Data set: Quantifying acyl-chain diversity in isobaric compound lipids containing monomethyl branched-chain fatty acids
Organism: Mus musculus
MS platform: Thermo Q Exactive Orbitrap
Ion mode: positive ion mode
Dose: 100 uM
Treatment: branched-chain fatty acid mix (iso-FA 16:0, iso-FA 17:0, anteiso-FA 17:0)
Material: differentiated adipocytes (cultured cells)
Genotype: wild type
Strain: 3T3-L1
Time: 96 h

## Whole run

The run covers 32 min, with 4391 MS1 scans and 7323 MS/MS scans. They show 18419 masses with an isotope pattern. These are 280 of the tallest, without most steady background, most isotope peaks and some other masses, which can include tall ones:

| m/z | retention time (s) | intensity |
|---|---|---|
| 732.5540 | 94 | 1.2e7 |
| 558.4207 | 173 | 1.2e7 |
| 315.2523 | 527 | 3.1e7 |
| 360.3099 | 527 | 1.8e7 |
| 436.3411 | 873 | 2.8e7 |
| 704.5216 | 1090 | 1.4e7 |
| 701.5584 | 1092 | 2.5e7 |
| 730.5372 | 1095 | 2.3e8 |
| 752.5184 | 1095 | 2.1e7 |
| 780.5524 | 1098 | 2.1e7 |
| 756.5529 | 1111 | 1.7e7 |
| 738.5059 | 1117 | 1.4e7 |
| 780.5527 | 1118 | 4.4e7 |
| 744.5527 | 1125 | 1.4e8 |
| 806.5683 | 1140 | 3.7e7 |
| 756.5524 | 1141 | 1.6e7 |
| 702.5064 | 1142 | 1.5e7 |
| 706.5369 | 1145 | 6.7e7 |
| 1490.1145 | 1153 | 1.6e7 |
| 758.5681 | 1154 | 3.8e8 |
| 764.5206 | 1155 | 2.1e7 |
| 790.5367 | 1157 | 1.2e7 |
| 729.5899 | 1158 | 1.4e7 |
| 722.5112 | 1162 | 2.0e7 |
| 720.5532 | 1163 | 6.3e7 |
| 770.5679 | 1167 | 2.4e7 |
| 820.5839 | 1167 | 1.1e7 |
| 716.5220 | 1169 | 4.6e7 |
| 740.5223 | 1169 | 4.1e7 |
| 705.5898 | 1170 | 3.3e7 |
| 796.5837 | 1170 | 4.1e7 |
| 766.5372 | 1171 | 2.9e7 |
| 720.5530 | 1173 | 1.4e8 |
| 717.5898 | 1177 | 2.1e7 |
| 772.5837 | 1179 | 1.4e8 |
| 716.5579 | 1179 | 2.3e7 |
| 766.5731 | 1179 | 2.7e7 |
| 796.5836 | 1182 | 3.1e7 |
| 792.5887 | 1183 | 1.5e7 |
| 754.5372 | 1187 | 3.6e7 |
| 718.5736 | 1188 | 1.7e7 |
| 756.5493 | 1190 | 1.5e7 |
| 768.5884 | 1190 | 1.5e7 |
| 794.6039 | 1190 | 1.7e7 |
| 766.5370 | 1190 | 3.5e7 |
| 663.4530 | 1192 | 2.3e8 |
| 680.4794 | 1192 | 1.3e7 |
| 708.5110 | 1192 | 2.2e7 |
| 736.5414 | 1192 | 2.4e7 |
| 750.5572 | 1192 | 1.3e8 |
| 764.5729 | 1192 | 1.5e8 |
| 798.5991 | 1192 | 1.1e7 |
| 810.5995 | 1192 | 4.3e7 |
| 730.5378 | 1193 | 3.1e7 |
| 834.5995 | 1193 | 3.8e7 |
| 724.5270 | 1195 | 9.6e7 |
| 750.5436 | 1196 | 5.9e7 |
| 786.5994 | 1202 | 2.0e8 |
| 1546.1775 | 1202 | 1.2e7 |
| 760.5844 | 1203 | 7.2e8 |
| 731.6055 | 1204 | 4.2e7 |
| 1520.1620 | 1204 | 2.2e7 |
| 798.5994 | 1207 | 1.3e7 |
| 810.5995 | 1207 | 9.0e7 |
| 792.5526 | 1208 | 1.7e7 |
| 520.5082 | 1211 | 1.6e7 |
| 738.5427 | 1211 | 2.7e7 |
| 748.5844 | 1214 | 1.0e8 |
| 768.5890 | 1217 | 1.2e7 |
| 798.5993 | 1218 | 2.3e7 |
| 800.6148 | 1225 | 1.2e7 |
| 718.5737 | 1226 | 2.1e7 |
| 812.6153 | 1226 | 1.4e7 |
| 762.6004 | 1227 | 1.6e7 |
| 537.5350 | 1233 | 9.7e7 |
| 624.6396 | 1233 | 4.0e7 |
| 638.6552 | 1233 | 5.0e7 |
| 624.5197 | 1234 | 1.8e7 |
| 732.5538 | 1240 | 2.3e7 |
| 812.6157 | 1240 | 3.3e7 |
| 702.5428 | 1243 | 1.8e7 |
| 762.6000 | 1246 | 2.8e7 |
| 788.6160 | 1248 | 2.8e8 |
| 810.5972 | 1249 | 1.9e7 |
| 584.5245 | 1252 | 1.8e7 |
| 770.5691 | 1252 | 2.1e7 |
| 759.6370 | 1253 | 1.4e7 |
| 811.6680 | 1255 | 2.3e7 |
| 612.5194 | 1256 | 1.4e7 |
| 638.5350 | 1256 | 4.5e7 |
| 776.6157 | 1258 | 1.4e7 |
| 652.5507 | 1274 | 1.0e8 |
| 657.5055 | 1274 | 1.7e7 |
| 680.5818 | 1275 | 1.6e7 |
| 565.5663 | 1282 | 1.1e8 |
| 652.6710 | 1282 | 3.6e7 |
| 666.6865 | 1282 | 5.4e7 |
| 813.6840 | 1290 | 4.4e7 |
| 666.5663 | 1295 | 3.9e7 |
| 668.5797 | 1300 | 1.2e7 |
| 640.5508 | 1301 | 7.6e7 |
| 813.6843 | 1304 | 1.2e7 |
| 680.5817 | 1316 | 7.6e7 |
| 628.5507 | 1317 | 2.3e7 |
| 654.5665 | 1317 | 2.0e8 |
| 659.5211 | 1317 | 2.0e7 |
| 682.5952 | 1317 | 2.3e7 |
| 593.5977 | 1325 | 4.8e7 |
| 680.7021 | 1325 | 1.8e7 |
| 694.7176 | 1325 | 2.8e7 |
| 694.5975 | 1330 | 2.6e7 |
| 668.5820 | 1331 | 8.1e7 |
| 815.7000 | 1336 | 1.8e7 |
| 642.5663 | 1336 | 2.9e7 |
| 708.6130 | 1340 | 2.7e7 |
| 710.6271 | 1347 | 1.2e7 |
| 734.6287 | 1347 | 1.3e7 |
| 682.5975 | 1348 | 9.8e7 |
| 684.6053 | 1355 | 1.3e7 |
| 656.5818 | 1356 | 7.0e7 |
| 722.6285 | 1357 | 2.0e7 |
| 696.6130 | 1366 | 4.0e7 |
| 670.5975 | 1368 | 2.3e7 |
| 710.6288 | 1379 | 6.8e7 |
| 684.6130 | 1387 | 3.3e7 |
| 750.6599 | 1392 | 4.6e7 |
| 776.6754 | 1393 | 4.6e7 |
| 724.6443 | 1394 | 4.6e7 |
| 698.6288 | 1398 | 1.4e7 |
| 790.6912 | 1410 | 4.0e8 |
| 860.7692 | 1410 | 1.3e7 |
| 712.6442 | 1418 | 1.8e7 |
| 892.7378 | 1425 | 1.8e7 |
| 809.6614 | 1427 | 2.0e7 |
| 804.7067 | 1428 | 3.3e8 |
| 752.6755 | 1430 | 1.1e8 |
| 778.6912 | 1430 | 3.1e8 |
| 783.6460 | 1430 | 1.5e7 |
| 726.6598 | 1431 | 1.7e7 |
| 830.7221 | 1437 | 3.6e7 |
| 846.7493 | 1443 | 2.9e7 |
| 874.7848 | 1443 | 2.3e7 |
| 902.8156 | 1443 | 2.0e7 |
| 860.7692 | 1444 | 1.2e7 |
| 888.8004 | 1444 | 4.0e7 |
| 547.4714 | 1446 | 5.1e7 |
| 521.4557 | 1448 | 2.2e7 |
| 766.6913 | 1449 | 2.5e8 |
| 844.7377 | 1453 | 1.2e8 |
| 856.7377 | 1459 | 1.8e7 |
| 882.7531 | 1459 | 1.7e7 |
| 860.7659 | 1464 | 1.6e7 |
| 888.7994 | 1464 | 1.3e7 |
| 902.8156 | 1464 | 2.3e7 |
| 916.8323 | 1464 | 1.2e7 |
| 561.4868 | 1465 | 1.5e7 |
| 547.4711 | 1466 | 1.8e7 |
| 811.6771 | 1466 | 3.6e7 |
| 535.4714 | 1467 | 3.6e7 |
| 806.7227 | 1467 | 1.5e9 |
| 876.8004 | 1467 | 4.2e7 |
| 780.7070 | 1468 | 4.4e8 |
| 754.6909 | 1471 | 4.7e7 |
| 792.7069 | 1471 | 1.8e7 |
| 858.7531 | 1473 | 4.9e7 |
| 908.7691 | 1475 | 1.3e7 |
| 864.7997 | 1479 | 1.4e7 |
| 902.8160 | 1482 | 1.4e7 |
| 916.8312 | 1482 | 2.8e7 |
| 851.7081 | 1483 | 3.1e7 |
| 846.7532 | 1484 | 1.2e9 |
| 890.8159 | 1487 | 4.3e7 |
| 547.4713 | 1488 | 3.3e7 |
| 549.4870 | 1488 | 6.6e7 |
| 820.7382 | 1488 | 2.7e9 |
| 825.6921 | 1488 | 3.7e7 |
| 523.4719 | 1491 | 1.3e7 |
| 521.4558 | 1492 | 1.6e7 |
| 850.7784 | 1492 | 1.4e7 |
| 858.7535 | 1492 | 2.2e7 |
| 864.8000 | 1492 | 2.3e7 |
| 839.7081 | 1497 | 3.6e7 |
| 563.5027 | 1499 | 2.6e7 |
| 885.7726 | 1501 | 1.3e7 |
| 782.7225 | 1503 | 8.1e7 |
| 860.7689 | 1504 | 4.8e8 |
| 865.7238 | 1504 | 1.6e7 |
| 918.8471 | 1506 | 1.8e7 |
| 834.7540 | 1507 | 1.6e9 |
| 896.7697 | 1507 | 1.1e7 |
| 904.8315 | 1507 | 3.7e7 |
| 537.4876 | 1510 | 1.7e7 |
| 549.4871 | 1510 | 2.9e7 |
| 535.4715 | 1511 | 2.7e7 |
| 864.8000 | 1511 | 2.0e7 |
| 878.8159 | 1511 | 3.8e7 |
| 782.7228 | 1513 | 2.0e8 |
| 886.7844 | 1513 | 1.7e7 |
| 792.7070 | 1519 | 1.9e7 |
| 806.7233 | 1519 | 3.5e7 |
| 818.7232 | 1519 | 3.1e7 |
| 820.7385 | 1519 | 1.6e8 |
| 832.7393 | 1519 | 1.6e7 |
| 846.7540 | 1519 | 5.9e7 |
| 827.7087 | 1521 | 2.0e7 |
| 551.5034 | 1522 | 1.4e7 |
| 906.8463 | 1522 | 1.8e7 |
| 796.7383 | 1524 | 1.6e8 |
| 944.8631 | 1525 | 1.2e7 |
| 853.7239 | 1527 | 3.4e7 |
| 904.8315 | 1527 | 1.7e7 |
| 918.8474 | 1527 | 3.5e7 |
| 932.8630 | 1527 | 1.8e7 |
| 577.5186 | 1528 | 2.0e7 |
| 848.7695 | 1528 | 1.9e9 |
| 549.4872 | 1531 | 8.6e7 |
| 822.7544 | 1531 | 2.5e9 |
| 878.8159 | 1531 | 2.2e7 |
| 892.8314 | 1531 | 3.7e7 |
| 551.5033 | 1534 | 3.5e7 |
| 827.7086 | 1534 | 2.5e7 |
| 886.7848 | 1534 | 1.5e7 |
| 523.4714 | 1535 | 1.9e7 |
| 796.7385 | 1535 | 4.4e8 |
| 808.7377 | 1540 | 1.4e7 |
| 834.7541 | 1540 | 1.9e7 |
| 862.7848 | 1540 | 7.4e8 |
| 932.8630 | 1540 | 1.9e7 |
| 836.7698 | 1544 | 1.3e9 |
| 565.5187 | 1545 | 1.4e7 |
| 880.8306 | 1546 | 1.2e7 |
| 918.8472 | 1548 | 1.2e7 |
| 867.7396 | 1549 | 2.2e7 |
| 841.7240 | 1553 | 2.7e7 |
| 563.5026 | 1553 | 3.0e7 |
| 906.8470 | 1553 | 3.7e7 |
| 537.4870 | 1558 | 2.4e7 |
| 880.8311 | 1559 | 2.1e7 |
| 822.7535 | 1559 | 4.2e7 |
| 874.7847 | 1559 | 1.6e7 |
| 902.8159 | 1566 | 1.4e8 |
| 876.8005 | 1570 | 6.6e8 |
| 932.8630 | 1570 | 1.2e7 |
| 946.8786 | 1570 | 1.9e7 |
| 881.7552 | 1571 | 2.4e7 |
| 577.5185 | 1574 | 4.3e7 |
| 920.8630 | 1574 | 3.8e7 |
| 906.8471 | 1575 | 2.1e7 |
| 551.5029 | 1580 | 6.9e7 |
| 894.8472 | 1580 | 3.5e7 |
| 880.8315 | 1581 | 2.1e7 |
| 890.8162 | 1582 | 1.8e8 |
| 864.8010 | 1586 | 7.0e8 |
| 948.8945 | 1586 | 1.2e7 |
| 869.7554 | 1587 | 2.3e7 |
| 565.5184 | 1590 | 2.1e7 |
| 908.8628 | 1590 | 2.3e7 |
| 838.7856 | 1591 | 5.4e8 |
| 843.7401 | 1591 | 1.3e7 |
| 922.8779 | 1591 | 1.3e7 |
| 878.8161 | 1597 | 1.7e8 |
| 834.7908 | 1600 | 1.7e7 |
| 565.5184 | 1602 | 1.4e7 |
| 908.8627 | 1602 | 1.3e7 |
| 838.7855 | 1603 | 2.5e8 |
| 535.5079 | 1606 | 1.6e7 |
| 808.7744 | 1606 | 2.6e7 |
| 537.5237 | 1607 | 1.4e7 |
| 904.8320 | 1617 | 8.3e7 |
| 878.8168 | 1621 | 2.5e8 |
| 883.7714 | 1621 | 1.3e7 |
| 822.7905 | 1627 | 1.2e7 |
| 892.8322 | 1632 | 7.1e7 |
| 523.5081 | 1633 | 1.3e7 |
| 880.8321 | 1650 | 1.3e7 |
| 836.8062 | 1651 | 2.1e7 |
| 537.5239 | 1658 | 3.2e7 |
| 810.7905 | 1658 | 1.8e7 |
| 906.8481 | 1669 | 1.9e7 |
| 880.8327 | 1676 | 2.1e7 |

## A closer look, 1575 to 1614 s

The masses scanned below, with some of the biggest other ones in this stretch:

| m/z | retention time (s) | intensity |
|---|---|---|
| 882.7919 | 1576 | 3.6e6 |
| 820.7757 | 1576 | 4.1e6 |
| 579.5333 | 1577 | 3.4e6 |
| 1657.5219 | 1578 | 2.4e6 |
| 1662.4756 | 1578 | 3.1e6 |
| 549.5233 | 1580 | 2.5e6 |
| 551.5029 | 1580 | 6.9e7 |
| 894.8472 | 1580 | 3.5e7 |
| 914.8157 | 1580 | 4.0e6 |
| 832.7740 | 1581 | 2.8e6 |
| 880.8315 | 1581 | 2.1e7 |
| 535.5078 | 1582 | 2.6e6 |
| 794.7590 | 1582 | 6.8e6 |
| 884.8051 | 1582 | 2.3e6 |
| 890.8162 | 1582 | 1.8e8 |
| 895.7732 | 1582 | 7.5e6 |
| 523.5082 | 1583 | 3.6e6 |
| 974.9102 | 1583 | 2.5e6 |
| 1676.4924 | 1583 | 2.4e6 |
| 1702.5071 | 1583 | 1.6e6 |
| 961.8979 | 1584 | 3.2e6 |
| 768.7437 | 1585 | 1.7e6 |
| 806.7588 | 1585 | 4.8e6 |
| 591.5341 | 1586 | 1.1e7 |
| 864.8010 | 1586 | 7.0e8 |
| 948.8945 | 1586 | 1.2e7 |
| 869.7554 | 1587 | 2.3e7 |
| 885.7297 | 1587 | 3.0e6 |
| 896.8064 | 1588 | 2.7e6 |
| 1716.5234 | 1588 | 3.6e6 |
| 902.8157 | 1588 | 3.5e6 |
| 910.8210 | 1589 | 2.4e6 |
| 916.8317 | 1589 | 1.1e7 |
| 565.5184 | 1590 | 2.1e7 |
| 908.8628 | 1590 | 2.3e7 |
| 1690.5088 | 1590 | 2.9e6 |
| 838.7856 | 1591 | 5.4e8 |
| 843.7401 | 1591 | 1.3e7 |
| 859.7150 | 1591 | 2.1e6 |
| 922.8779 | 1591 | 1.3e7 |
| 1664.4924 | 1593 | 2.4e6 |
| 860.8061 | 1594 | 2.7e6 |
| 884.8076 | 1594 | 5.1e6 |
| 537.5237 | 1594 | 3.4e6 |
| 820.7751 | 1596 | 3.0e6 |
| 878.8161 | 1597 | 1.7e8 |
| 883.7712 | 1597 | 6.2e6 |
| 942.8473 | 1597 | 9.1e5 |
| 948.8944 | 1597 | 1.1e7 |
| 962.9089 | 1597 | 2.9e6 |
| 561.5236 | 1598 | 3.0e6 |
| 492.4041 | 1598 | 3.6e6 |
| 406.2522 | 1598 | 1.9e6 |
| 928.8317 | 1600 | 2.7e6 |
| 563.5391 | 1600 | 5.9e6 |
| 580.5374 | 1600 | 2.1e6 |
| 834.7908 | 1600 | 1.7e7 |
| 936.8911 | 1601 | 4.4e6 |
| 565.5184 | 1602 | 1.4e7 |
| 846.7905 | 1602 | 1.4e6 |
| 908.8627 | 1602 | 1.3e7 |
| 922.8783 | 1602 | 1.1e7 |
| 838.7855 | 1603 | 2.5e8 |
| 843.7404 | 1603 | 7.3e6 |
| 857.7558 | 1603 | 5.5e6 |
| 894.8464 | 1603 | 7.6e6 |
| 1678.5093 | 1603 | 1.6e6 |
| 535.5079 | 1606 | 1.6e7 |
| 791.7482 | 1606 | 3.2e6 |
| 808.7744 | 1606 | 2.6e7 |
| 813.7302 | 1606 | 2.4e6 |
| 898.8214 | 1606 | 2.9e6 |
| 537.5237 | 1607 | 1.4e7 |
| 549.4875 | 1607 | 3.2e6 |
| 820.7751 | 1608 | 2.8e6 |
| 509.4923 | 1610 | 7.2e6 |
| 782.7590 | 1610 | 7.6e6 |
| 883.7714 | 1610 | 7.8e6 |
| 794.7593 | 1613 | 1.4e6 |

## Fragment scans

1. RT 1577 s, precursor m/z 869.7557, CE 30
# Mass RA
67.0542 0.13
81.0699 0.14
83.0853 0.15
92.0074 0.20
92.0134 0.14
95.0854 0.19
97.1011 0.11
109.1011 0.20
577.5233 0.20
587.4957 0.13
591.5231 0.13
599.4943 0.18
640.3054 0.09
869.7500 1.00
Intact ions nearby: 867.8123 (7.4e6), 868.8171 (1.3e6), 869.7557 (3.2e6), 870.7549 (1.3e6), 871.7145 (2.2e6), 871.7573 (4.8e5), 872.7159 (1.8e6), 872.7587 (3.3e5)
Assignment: Ion formula C54H102NaO6+; adduct and structure open. This scan alone may not settle the call.

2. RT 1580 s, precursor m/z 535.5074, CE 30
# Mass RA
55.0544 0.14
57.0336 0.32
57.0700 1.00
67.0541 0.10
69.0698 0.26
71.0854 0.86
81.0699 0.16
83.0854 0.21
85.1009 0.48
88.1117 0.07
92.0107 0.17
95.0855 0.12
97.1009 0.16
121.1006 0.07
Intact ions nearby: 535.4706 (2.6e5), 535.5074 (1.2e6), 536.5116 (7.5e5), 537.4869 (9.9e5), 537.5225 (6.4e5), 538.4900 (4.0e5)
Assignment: Precursor ion composition C35H67O3+; no structure assigned.
Assigned peaks:
  121.1006 = C9H13+
  97.1009 = C7H13+
  95.0855 = C7H11+
  85.1009 = C6H13+
  83.0854 = C6H11+
  81.0699 = C6H9+
  71.0854 = C5H11+
  69.0698 = C5H9+
  67.0541 = C5H7+
  57.0700 = C4H9+
  57.0336 = C3H5O+
  55.0544 = C4H7+

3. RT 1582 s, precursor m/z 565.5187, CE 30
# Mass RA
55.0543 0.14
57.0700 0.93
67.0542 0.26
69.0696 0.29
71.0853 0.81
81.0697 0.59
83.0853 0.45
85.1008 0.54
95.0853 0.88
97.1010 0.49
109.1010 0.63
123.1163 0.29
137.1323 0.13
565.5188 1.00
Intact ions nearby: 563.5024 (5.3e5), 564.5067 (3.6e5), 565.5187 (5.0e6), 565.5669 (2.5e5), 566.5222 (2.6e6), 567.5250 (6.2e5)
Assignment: Ion formula C36H69O4+; adduct and structure open.
Assigned peaks:
  565.5188 = C36H69O4+ precursor
  137.1323 = C10H17+
  123.1163 = C9H15+
  109.1010 = C8H13+
  97.1010 = C7H13+
  95.0853 = C7H11+
  85.1008 = C6H13+
  83.0853 = C6H11+
  81.0697 = C6H9+
  71.0853 = C5H11+
  69.0696 = C5H9+
  67.0542 = C5H7+
  57.0700 = C4H9+
  55.0543 = C4H7+

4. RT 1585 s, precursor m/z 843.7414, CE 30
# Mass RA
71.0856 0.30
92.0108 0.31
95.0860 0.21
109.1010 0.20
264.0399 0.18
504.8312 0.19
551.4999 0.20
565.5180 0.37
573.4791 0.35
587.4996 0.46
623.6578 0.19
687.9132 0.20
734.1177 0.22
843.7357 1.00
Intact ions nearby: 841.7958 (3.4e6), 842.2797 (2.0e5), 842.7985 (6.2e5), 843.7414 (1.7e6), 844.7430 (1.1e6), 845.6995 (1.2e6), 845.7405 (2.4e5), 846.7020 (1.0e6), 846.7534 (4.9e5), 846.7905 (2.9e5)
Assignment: Tentative composition C52H100NaO6+.
Assigned peaks:
  843.7357 = C52H100NaO6+ precursor
  587.4996 = C36H68NaO4+
  565.5180 = C36H69O4+
  109.1010 = C8H13+
  95.0860 = C7H11+
  71.0856 = C5H11+

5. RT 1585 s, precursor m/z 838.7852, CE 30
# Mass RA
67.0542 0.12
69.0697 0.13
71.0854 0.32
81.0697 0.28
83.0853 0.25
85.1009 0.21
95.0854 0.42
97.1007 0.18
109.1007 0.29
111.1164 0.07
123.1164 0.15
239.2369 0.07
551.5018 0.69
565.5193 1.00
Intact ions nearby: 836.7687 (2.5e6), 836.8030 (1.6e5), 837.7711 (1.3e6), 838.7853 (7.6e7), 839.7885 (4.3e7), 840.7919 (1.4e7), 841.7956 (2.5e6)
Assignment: Appears at about the same time as scan 4, and together they fit one molecule, C52H100O6, as [M+Na]+ there and [M+NH4]+ here. triacylglycerol; TG 49:0; C52H100O6; [M+NH4]+.
Assigned peaks:
  565.5193 = C36H69O4+
  551.5018 = C35H67O4+
  239.2369 = C16H31O+
  123.1164 = C9H15+
  111.1164 = C8H15+
  109.1007 = C8H13+
  97.1007 = C7H13+
  95.0854 = C7H11+
  85.1009 = C6H13+
  83.0853 = C6H11+
  81.0697 = C6H9+
  71.0854 = C5H11+
  69.0697 = C5H9+
  67.0542 = C5H7+

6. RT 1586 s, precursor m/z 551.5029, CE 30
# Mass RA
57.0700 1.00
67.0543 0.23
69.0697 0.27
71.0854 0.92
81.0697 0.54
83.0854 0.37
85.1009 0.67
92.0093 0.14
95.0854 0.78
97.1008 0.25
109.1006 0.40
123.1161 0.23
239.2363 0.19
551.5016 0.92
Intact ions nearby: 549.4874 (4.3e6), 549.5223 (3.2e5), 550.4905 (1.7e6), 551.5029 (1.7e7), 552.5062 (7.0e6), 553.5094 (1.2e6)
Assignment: Ion formula C35H67O4+; adduct and structure open.
Assigned peaks:
  551.5016 = C35H67O4+ precursor
  239.2363 = C16H31O+
  123.1161 = C9H15+
  109.1006 = C8H13+
  97.1008 = C7H13+
  95.0854 = C7H11+
  85.1009 = C6H13+
  83.0854 = C6H11+
  81.0697 = C6H9+
  71.0854 = C5H11+
  69.0697 = C5H9+
  67.0543 = C5H7+
  57.0700 = C4H9+

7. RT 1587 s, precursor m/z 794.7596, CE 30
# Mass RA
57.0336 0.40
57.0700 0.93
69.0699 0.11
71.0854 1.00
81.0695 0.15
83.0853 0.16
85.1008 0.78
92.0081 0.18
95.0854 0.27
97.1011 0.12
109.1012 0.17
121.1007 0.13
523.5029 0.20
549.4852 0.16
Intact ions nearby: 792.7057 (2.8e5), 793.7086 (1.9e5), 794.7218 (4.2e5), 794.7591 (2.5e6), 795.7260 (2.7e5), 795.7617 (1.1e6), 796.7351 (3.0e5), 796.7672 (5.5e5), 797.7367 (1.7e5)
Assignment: Ion C50H100NO5+, likely [M+NH4]+ of C50H96O5; structure open.
Assigned peaks:
  121.1007 = C9H13+
  109.1012 = C8H13+
  97.1011 = C7H13+
  95.0854 = C7H11+
  85.1008 = C6H13+
  83.0853 = C6H11+
  81.0695 = C6H9+
  71.0854 = C5H11+
  69.0699 = C5H9+
  57.0700 = C4H9+
  57.0336 = C3H5O+

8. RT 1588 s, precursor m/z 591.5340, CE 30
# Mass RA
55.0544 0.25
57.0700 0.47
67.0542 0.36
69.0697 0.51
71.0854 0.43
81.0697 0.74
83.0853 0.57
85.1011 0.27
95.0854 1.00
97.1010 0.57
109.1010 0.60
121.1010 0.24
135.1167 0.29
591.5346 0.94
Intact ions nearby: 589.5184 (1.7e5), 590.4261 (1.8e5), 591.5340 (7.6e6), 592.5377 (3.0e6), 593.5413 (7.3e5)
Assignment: Ion formula C38H71O4+; adduct and structure open.
Assigned peaks:
  591.5346 = C38H71O4+ precursor
  135.1167 = C10H15+
  121.1010 = C9H13+
  109.1010 = C8H13+
  97.1010 = C7H13+
  95.0854 = C7H11+
  85.1011 = C6H13+
  83.0853 = C6H11+
  81.0697 = C6H9+
  71.0854 = C5H11+
  69.0697 = C5H9+
  67.0542 = C5H7+
  57.0700 = C4H9+
  55.0544 = C4H7+

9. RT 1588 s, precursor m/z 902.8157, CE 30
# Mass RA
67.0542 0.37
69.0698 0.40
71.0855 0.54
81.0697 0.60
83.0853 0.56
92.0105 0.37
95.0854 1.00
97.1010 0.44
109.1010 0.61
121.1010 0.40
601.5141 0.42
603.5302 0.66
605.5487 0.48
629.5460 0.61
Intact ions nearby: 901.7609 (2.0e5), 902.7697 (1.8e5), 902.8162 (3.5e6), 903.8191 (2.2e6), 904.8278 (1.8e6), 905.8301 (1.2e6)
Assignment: Tentative composition C57H108NO6+.
Assigned peaks:
  605.5487 = C39H73O4+
  121.1010 = C9H13+
  109.1010 = C8H13+
  97.1010 = C7H13+
  95.0854 = C7H11+
  83.0853 = C6H11+
  81.0697 = C6H9+
  71.0855 = C5H11+
  69.0698 = C5H9+
  67.0542 = C5H7+

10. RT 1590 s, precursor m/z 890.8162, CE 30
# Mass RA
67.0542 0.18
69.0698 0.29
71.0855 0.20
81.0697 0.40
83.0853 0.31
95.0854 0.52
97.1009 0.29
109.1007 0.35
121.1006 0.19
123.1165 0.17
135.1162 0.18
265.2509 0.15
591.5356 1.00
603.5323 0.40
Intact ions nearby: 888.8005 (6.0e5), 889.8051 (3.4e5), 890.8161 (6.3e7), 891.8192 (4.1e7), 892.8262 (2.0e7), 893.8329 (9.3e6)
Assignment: Lipid: TG 53:2 (C56H104O6, [M+NH4]+).
Assigned peaks:
  603.5323 = C39H71O4+
  265.2509 = C18H33O+
  135.1162 = C10H15+
  123.1165 = C9H15+
  121.1006 = C9H13+
  109.1007 = C8H13+
  97.1009 = C7H13+
  95.0854 = C7H11+
  83.0853 = C6H11+
  81.0697 = C6H9+
  71.0855 = C5H11+
  69.0698 = C5H9+
  67.0542 = C5H7+

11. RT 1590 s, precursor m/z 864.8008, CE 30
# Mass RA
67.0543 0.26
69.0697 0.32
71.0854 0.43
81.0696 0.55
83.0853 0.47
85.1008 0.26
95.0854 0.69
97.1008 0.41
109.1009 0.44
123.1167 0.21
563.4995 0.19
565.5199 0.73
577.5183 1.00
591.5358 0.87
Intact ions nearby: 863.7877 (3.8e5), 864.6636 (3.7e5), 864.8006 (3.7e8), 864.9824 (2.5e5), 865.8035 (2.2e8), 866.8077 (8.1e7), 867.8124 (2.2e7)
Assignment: This mass peaks at the same time as that of scan 1, and the two masses fit one molecule, C54H102O6, as [M+Na]+ there and [M+NH4]+ here. triacylglycerol; TG 51:1; C54H102O6; [M+NH4]+.
Assigned peaks:
  577.5183 = C37H69O4+
  123.1167 = C9H15+
  109.1009 = C8H13+
  97.1008 = C7H13+
  95.0854 = C7H11+
  85.1008 = C6H13+
  83.0853 = C6H11+
  81.0696 = C6H9+
  71.0854 = C5H11+
  69.0697 = C5H9+
  67.0543 = C5H7+

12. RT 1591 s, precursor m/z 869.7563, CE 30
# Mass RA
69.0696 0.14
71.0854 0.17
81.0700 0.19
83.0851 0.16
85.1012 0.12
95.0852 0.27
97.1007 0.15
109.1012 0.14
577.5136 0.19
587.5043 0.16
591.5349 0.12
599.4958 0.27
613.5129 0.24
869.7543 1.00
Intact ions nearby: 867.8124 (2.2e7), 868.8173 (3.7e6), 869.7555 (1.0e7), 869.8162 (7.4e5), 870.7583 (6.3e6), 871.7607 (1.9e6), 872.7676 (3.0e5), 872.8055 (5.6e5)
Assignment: Elutes with scan 11, and the two masses fit one molecule, C54H102O6, as [M+NH4]+ there and [M+Na]+ here. The ion is then C54H102NaO6+.
Assigned peaks:
  869.7543 = C54H102NaO6+ precursor
  613.5129 = C38H70NaO4+
  591.5349 = C38H71O4+
  577.5136 = C35H70NaO4+
  109.1012 = C8H13+
  97.1007 = C7H13+
  95.0852 = C7H11+
  85.1012 = C6H13+
  83.0851 = C6H11+
  81.0700 = C6H9+
  71.0854 = C5H11+
  69.0696 = C5H9+

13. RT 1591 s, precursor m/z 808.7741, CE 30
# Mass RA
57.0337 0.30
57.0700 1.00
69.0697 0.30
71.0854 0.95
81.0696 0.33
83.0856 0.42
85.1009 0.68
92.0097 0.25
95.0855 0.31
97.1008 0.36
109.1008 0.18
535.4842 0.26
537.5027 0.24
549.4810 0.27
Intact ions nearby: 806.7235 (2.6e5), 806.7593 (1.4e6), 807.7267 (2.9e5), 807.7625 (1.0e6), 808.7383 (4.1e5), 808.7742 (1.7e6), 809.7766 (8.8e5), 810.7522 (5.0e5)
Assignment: Ion C51H102NO5+, likely [M+NH4]+ of C51H98O5; structure open.
Assigned peaks:
  109.1008 = C8H13+
  97.1008 = C7H13+
  95.0855 = C7H11+
  85.1009 = C6H13+
  83.0856 = C6H11+
  81.0696 = C6H9+
  71.0854 = C5H11+
  69.0697 = C5H9+
  57.0700 = C4H9+
  57.0337 = C3H5O+

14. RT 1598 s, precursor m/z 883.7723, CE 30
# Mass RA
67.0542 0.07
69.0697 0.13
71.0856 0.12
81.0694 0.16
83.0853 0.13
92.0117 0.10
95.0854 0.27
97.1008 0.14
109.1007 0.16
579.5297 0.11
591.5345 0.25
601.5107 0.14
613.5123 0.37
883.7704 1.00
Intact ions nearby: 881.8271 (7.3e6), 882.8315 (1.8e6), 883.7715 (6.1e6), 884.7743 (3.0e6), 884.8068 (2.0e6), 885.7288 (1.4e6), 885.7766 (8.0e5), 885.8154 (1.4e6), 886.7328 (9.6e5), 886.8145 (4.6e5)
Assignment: Ion formula C55H104NaO6+; adduct and structure open.
Assigned peaks:
  883.7704 = C55H104NaO6+ precursor
  591.5345 = C38H71O4+
  579.5297 = C35H72NaO4+
  109.1007 = C8H13+
  97.1008 = C7H13+
  95.0854 = C7H11+
  83.0853 = C6H11+
  81.0694 = C6H9+
  71.0856 = C5H11+
  69.0697 = C5H9+
  67.0542 = C5H7+

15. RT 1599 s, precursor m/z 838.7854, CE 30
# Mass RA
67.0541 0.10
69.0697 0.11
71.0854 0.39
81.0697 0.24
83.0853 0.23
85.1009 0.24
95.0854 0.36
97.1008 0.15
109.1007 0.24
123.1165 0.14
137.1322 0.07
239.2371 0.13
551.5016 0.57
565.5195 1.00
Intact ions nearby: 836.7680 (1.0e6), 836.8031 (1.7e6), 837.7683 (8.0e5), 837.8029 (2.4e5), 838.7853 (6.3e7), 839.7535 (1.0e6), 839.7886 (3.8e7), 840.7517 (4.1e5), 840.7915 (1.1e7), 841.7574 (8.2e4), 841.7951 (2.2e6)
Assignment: Lipid: TG 49:0 (C52H100O6, [M+NH4]+).
Assigned peaks:
  565.5195 = C36H69O4+
  551.5016 = C35H67O4+
  239.2371 = C16H31O+
  137.1322 = C10H17+
  123.1165 = C9H15+
  109.1007 = C8H13+
  97.1008 = C7H13+
  95.0854 = C7H11+
  85.1009 = C6H13+
  83.0853 = C6H11+
  81.0697 = C6H9+
  71.0854 = C5H11+
  69.0697 = C5H9+
  67.0541 = C5H7+

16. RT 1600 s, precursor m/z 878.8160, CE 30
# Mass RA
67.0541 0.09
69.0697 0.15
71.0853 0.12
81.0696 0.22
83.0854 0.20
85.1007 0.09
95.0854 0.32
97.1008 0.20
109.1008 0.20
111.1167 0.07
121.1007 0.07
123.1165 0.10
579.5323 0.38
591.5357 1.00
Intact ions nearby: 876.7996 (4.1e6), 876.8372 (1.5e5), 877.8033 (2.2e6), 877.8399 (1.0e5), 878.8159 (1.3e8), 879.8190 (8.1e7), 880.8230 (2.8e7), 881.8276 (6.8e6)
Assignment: [M+NH4]+ of TG 52:1, C55H104O6 (rule-based lipid annotation).
Assigned peaks:
  579.5323 = C37H71O4+
  123.1165 = C9H15+
  121.1007 = C9H13+
  111.1167 = C8H15+
  109.1008 = C8H13+
  97.1008 = C7H13+
  95.0854 = C7H11+
  85.1007 = C6H13+
  83.0854 = C6H11+
  81.0696 = C6H9+
  71.0853 = C5H11+
  69.0697 = C5H9+
  67.0541 = C5H7+

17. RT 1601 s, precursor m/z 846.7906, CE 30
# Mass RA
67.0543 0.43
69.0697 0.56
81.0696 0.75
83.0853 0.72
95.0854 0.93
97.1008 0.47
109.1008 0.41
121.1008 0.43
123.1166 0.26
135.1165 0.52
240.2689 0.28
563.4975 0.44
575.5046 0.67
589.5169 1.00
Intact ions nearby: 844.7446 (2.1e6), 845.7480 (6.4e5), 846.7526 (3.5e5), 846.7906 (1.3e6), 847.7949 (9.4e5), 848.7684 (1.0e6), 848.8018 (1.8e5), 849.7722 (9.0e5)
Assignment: Tentative composition C54H104NO5+. This ion alone may not settle the call.
Assigned peaks:
  589.5169 = C38H69O4+
  240.2689 = C16H34N+
  135.1165 = C10H15+
  123.1166 = C9H15+
  121.1008 = C9H13+
  109.1008 = C8H13+
  97.1008 = C7H13+
  95.0854 = C7H11+
  83.0853 = C6H11+
  81.0696 = C6H9+
  69.0697 = C5H9+
  67.0543 = C5H7+

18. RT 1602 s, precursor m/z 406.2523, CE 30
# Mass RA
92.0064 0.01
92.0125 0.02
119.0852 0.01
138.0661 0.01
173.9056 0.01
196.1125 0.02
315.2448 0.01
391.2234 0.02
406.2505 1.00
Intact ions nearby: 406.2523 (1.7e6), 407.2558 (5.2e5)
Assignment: Ion formula C30H32N+; adduct and structure open. This scan alone may not settle the call.

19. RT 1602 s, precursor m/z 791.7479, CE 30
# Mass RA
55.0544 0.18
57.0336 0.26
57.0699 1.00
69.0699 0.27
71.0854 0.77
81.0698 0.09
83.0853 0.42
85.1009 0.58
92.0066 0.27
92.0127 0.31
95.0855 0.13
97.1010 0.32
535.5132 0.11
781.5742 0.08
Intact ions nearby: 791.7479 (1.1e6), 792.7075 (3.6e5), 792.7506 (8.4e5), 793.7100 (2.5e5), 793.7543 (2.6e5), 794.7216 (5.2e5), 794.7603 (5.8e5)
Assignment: Comes out with scan 13, and together they fit one molecule, C51H98O5, as [M+NH4]+ there and [M+H]+ here. That would make the ion C51H99O5+.
Assigned peaks:
  97.1010 = C7H13+
  95.0855 = C7H11+
  85.1009 = C6H13+
  83.0853 = C6H11+
  81.0698 = C6H9+
  71.0854 = C5H11+
  69.0699 = C5H9+
  57.0699 = C4H9+
  57.0336 = C3H5O+
  55.0544 = C4H7+

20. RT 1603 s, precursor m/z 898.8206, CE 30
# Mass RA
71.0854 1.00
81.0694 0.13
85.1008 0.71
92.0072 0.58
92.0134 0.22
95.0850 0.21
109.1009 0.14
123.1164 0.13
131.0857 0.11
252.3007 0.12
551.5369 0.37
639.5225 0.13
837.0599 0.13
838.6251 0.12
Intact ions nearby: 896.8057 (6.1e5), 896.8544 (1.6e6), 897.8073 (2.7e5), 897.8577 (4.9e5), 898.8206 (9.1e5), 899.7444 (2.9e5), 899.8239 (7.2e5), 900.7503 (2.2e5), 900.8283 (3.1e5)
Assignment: Tentative composition C58H108NO5+. This ion alone may not settle the call.
Assigned peaks:
  551.5369 = C36H71O3+
  131.0857 = C10H11+
  123.1164 = C9H15+
  109.1009 = C8H13+
  95.0850 = C7H11+
  85.1008 = C6H13+
  81.0694 = C6H9+
  71.0854 = C5H11+

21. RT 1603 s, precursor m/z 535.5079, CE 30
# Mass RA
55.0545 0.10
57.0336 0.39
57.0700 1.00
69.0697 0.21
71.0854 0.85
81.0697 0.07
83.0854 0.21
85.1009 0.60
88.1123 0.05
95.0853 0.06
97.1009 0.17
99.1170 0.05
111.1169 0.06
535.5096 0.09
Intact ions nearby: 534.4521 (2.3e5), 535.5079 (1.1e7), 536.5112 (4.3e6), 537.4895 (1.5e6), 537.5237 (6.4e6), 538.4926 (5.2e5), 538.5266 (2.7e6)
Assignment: The ion is best explained as C35H67O3+.
Assigned peaks:
  535.5096 = C35H67O3+ precursor
  111.1169 = C8H15+
  99.1170 = C7H15+
  97.1009 = C7H13+
  95.0853 = C7H11+
  85.1009 = C6H13+
  83.0854 = C6H11+
  81.0697 = C6H9+
  71.0854 = C5H11+
  69.0697 = C5H9+
  57.0700 = C4H9+
  57.0336 = C3H5O+
  55.0545 = C4H7+

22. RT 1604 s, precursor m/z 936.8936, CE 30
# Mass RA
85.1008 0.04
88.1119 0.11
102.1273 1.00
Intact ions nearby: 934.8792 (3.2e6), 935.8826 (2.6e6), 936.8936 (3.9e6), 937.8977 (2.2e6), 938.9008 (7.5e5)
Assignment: Ion formula C59H118NO6+; adduct and structure open.
Assigned peaks:
  85.1008 = C6H13+

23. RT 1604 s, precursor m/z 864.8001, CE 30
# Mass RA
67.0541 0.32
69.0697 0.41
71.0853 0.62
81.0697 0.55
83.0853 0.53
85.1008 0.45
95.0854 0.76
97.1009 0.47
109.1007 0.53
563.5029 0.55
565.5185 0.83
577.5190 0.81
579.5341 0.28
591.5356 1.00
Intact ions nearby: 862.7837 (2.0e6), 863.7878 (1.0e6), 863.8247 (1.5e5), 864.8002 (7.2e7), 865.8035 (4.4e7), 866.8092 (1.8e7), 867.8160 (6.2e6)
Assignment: This mass peaks at the same time as that of scan 1, and the two masses fit one molecule, C54H102O6, as [M+Na]+ there and [M+NH4]+ here. The ion is then C54H106NO6+.
Assigned peaks:
  579.5341 = C37H71O4+
  577.5190 = C37H69O4+
  565.5185 = C36H69O4+
  563.5029 = C36H67O4+
  109.1007 = C8H13+
  97.1009 = C7H13+
  95.0854 = C7H11+
  85.1008 = C6H13+
  83.0853 = C6H11+
  81.0697 = C6H9+
  71.0853 = C5H11+
  69.0697 = C5H9+
  67.0541 = C5H7+

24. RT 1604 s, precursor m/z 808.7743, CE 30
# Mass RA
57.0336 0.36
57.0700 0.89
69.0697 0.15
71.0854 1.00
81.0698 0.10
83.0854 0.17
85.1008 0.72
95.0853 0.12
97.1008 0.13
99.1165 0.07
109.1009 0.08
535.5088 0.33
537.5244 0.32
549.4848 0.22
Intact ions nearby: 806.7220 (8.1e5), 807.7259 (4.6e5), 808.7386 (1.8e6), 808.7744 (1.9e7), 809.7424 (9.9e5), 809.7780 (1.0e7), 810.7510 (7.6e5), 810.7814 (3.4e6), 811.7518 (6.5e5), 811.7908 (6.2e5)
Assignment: Ion C51H102NO5+, likely [M+NH4]+ of C51H98O5; structure open.
Assigned peaks:
  537.5244 = C35H69O3+
  535.5088 = C35H67O3+
  109.1009 = C8H13+
  99.1165 = C7H15+
  97.1008 = C7H13+
  95.0853 = C7H11+
  85.1008 = C6H13+
  83.0854 = C6H11+
  81.0698 = C6H9+
  71.0854 = C5H11+
  69.0697 = C5H9+
  57.0700 = C4H9+
  57.0336 = C3H5O+

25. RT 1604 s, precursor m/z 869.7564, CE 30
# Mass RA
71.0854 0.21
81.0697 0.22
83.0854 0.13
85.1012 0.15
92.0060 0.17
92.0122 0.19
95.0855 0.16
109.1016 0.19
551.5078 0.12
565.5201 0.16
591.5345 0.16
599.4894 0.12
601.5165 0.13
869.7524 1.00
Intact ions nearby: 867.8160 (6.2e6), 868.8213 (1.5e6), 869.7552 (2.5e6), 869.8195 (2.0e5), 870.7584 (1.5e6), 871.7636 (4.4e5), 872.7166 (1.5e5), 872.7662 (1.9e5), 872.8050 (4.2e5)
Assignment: This mass peaks at the same time as that of scan 11, and the two masses fit one molecule, C54H102O6, as [M+NH4]+ there and [M+Na]+ here. The ion is then C54H102NaO6+.

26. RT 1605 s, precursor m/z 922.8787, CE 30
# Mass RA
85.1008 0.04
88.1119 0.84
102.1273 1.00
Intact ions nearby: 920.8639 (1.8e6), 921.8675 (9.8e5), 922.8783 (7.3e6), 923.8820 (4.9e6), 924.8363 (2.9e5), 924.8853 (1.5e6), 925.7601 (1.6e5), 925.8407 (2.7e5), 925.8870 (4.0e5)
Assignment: Tentative composition C58H116NO6+.
Assigned peaks:
  85.1008 = C6H13+

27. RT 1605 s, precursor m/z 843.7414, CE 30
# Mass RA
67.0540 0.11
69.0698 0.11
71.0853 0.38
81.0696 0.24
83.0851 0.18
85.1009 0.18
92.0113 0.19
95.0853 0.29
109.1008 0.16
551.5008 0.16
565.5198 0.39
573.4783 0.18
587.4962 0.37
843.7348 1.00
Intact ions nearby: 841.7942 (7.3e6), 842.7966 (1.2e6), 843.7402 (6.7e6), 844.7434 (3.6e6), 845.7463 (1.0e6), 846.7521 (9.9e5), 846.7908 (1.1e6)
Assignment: Appears at about the same time as scan 15, and the two masses fit one molecule, C52H100O6, as [M+NH4]+ there and [M+Na]+ here. So this ion is probably C52H100NaO6+.
Assigned peaks:
  843.7348 = C52H100NaO6+ precursor
  109.1008 = C8H13+
  95.0853 = C7H11+
  85.1009 = C6H13+
  83.0851 = C6H11+
  81.0696 = C6H9+
  71.0853 = C5H11+
  69.0698 = C5H9+
  67.0540 = C5H7+

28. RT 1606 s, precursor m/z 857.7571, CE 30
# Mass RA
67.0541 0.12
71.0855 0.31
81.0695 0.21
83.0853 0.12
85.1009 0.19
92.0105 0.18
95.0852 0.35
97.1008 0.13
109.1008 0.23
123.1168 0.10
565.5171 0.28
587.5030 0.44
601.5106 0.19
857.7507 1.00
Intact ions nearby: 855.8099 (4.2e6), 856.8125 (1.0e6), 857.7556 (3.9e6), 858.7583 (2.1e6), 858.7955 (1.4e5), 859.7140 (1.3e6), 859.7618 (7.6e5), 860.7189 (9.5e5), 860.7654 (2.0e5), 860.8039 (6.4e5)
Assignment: Ion formula C53H102NaO6+; adduct and structure open. This scan alone may not settle the call.
Assigned peaks:
  857.7507 = C53H102NaO6+ precursor
  123.1168 = C9H15+
  109.1008 = C8H13+
  97.1008 = C7H13+
  95.0852 = C7H11+
  85.1009 = C6H13+
  83.0853 = C6H11+
  81.0695 = C6H9+
  71.0855 = C5H11+
  67.0541 = C5H7+

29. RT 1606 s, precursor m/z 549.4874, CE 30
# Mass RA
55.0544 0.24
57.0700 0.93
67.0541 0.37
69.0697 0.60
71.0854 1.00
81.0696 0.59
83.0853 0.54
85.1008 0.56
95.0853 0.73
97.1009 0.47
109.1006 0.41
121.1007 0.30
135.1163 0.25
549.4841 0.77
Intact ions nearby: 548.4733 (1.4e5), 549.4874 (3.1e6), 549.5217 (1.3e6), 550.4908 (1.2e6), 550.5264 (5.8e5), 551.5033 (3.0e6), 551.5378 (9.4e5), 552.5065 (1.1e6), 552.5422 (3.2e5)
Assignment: Ion C35H65O4+, likely [M+H-H2O]+ of C35H66O5; structure open. Likely class: Glycerolipids.
Assigned peaks:
  549.4841 = C35H65O4+ precursor
  135.1163 = C10H15+
  121.1007 = C9H13+
  109.1006 = C8H13+
  97.1009 = C7H13+
  95.0853 = C7H11+
  85.1008 = C6H13+
  83.0853 = C6H11+
  81.0696 = C6H9+
  71.0854 = C5H11+
  69.0697 = C5H9+
  67.0541 = C5H7+
  57.0700 = C4H9+
  55.0544 = C4H7+

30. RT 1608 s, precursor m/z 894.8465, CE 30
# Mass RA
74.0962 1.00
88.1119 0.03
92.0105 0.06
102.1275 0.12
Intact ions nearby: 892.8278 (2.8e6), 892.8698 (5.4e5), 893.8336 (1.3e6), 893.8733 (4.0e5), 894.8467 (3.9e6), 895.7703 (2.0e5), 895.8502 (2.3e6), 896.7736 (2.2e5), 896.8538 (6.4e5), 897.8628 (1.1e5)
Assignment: Tentative composition C56H112NO6+.

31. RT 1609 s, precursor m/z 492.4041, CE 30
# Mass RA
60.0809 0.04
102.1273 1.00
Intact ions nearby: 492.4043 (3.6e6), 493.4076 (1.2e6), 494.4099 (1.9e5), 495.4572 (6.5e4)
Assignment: Tentative composition C30H54NO4+.

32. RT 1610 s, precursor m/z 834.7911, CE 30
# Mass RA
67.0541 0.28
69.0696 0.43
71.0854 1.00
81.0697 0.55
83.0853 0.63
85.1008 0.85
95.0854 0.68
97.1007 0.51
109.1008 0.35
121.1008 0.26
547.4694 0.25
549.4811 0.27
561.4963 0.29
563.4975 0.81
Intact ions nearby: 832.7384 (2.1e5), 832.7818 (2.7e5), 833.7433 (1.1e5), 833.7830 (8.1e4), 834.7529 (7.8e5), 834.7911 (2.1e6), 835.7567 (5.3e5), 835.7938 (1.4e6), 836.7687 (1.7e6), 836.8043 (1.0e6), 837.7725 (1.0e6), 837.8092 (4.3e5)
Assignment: Tentative composition C53H104NO5+.
Assigned peaks:
  121.1008 = C9H13+
  109.1008 = C8H13+
  97.1007 = C7H13+
  95.0854 = C7H11+
  85.1008 = C6H13+
  83.0853 = C6H11+
  81.0697 = C6H9+
  71.0854 = C5H11+
  69.0696 = C5H9+
  67.0541 = C5H7+

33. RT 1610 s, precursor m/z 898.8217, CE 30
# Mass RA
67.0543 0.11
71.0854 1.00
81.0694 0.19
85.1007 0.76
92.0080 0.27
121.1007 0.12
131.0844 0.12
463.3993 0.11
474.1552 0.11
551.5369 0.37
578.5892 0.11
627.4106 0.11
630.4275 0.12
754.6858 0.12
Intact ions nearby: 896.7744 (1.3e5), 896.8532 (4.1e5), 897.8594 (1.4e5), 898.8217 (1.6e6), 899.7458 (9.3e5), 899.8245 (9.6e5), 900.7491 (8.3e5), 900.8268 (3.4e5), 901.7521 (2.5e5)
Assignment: Ion formula C58H108NO5+; adduct and structure open. This ion alone may not settle the call.
Assigned peaks:
  551.5369 = C36H71O3+
  463.3993 = C29H53NO3+•
  131.0844 = C10H11+
  121.1007 = C9H13+
  85.1007 = C6H13+
  81.0694 = C6H9+
  71.0854 = C5H11+
  67.0543 = C5H7+

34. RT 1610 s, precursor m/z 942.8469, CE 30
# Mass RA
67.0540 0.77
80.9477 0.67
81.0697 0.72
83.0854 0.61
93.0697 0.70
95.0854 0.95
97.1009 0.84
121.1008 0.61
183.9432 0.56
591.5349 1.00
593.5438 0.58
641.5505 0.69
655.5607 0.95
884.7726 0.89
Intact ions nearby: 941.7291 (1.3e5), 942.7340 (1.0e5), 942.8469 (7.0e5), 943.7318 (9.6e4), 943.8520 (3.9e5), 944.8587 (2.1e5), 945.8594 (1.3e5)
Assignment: Ion formula C60H112NO6+; adduct and structure open.
Assigned peaks:
  641.5505 = C42H73O4+
  591.5349 = C38H71O4+
  121.1008 = C9H13+
  97.1009 = C7H13+
  95.0854 = C7H11+
  93.0697 = C7H9+
  83.0854 = C6H11+
  81.0697 = C6H9+
  67.0540 = C5H7+

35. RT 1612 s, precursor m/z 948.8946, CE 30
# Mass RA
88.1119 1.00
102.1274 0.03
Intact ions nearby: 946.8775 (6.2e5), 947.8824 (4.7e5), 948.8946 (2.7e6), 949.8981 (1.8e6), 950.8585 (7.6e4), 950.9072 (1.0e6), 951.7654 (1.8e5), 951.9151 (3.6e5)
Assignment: Tentative composition C60H118NO6+.

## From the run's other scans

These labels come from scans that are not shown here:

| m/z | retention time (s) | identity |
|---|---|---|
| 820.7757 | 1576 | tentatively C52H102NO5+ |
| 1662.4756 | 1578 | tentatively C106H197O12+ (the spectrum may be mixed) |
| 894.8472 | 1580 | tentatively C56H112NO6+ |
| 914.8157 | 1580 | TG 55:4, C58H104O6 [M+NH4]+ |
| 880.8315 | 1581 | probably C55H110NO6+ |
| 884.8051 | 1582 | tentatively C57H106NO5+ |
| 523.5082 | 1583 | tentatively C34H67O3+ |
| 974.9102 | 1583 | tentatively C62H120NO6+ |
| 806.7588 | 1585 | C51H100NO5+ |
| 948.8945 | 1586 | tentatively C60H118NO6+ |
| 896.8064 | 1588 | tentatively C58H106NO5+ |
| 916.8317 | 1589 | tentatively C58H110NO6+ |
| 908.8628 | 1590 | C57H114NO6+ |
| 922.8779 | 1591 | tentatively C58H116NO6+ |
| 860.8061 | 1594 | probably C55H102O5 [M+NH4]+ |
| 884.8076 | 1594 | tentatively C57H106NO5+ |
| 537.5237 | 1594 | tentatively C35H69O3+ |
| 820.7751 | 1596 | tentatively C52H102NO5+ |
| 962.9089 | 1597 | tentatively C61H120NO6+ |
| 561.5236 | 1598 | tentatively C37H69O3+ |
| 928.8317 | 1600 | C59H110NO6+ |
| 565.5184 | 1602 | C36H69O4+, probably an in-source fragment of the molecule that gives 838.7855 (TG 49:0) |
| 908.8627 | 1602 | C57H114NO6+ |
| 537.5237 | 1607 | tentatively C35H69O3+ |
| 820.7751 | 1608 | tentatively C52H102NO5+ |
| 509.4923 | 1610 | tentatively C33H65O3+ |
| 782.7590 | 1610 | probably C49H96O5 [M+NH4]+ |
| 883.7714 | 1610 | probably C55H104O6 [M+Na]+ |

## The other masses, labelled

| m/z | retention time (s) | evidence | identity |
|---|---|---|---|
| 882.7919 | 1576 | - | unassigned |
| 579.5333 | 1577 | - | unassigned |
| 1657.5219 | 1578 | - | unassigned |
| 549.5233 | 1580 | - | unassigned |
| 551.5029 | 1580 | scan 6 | C35H67O4+ |
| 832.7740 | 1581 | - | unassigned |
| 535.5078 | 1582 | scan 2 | C35H67O3+ |
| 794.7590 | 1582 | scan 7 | probably C50H96O5 [M+NH4]+ |
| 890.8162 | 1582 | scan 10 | TG 53:2, C56H104O6 [M+NH4]+ |
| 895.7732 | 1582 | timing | probably [M+Na]+ of the molecule that gives 890.8162 (TG 53:2) |
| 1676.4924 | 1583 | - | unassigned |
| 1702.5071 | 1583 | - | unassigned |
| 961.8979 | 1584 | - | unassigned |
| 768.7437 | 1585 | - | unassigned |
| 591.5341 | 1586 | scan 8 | C38H71O4+ |
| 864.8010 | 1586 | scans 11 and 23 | TG 51:1, C54H102O6 [M+NH4]+ |
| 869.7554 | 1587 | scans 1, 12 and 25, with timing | probably [M+Na]+ of the molecule that gives 864.8010 (TG 51:1) |
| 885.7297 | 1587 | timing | probably [M+K]+ of the molecule that gives 864.8010 (TG 51:1) |
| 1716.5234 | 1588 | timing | probably [2M+Na]+ of the molecule that gives 864.8010 (TG 51:1) |
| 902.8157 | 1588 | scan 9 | tentatively C57H108NO6+ |
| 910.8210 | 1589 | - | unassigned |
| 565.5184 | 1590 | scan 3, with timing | C36H69O4+, probably an in-source fragment of the molecule that gives 838.7856 (TG 49:0) |
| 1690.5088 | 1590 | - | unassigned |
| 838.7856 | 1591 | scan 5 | TG 49:0, C52H100O6 [M+NH4]+ |
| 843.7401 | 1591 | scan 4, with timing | probably [M+Na]+ of the molecule that gives 838.7856 (TG 49:0) |
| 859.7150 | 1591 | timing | probably [M+K]+ of the molecule that gives 838.7856 (TG 49:0) |
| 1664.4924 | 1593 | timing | probably [2M+Na]+ of the molecule that gives 838.7856 (TG 49:0) |
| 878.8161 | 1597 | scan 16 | TG 52:1, C55H104O6 [M+NH4]+ |
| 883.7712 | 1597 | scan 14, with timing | probably [M+Na]+ of the molecule that gives 878.8161 (TG 52:1) |
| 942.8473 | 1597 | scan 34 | C60H112NO6+ |
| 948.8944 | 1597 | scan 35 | tentatively C60H118NO6+ |
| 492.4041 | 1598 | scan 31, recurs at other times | tentatively C30H54NO4+ (perhaps background, or a peak's tail) |
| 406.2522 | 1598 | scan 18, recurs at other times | probably C30H32N+ (perhaps background, or a peak's tail) |
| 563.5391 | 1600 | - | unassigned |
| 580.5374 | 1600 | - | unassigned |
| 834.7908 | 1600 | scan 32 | tentatively C53H104NO5+ |
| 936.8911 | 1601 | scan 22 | C59H118NO6+ |
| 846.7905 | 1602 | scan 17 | tentatively C54H104NO5+ |
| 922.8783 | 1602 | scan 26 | tentatively C58H116NO6+ |
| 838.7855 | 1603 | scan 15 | TG 49:0, C52H100O6 [M+NH4]+ |
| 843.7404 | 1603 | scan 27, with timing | probably [M+Na]+ of the molecule that gives 838.7855 (TG 49:0) |
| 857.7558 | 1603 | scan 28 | probably C53H102NaO6+ |
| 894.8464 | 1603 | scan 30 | tentatively C56H112NO6+ |
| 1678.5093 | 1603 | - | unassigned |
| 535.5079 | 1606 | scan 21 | C35H67O3+ |
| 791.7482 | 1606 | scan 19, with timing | probably [M+H]+ of the molecule that gives 808.7744 (C51H98O5) |
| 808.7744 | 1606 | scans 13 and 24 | probably C51H98O5 [M+NH4]+ |
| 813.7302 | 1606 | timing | probably [M+Na]+ of the molecule that gives 808.7744 (C51H98O5) |
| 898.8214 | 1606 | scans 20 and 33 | tentatively C58H108NO5+ |
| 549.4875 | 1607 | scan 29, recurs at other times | probably C35H66O5 [M+H-H2O]+ (perhaps background, or a peak's tail) |
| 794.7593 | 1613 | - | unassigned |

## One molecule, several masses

- At 1582 s, 2 masses probably come from one molecule, TG 53:2 (C56H104O6): 890.8162 [M+NH4]+ and 895.7732 [M+Na]+.
- At 1586 s, 4 masses probably come from one molecule, TG 51:1 (C54H102O6): 864.8010 [M+NH4]+, 869.7554 [M+Na]+, 885.7297 [M+K]+ and 1716.5234 [2M+Na]+.
- At 1591 s, 5 masses probably come from one molecule, TG 49:0 (C52H100O6): 838.7856 [M+NH4]+, 843.7401 [M+Na]+, 859.7150 [M+K]+, 1664.4924 [2M+Na]+ and 565.5184 fragment.
- At 1597 s, 2 masses probably come from one molecule, TG 52:1 (C55H104O6): 878.8161 [M+NH4]+ and 883.7712 [M+Na]+.
- At 1603 s, 3 masses probably come from one molecule, TG 49:0 (C52H100O6): 838.7855 [M+NH4]+, 843.7404 [M+Na]+ and 565.5184 fragment.
- At 1606 s, 3 masses probably come from one molecule, C51H98O5: 808.7744 [M+NH4]+, 791.7482 [M+H]+ and 813.7302 [M+Na]+.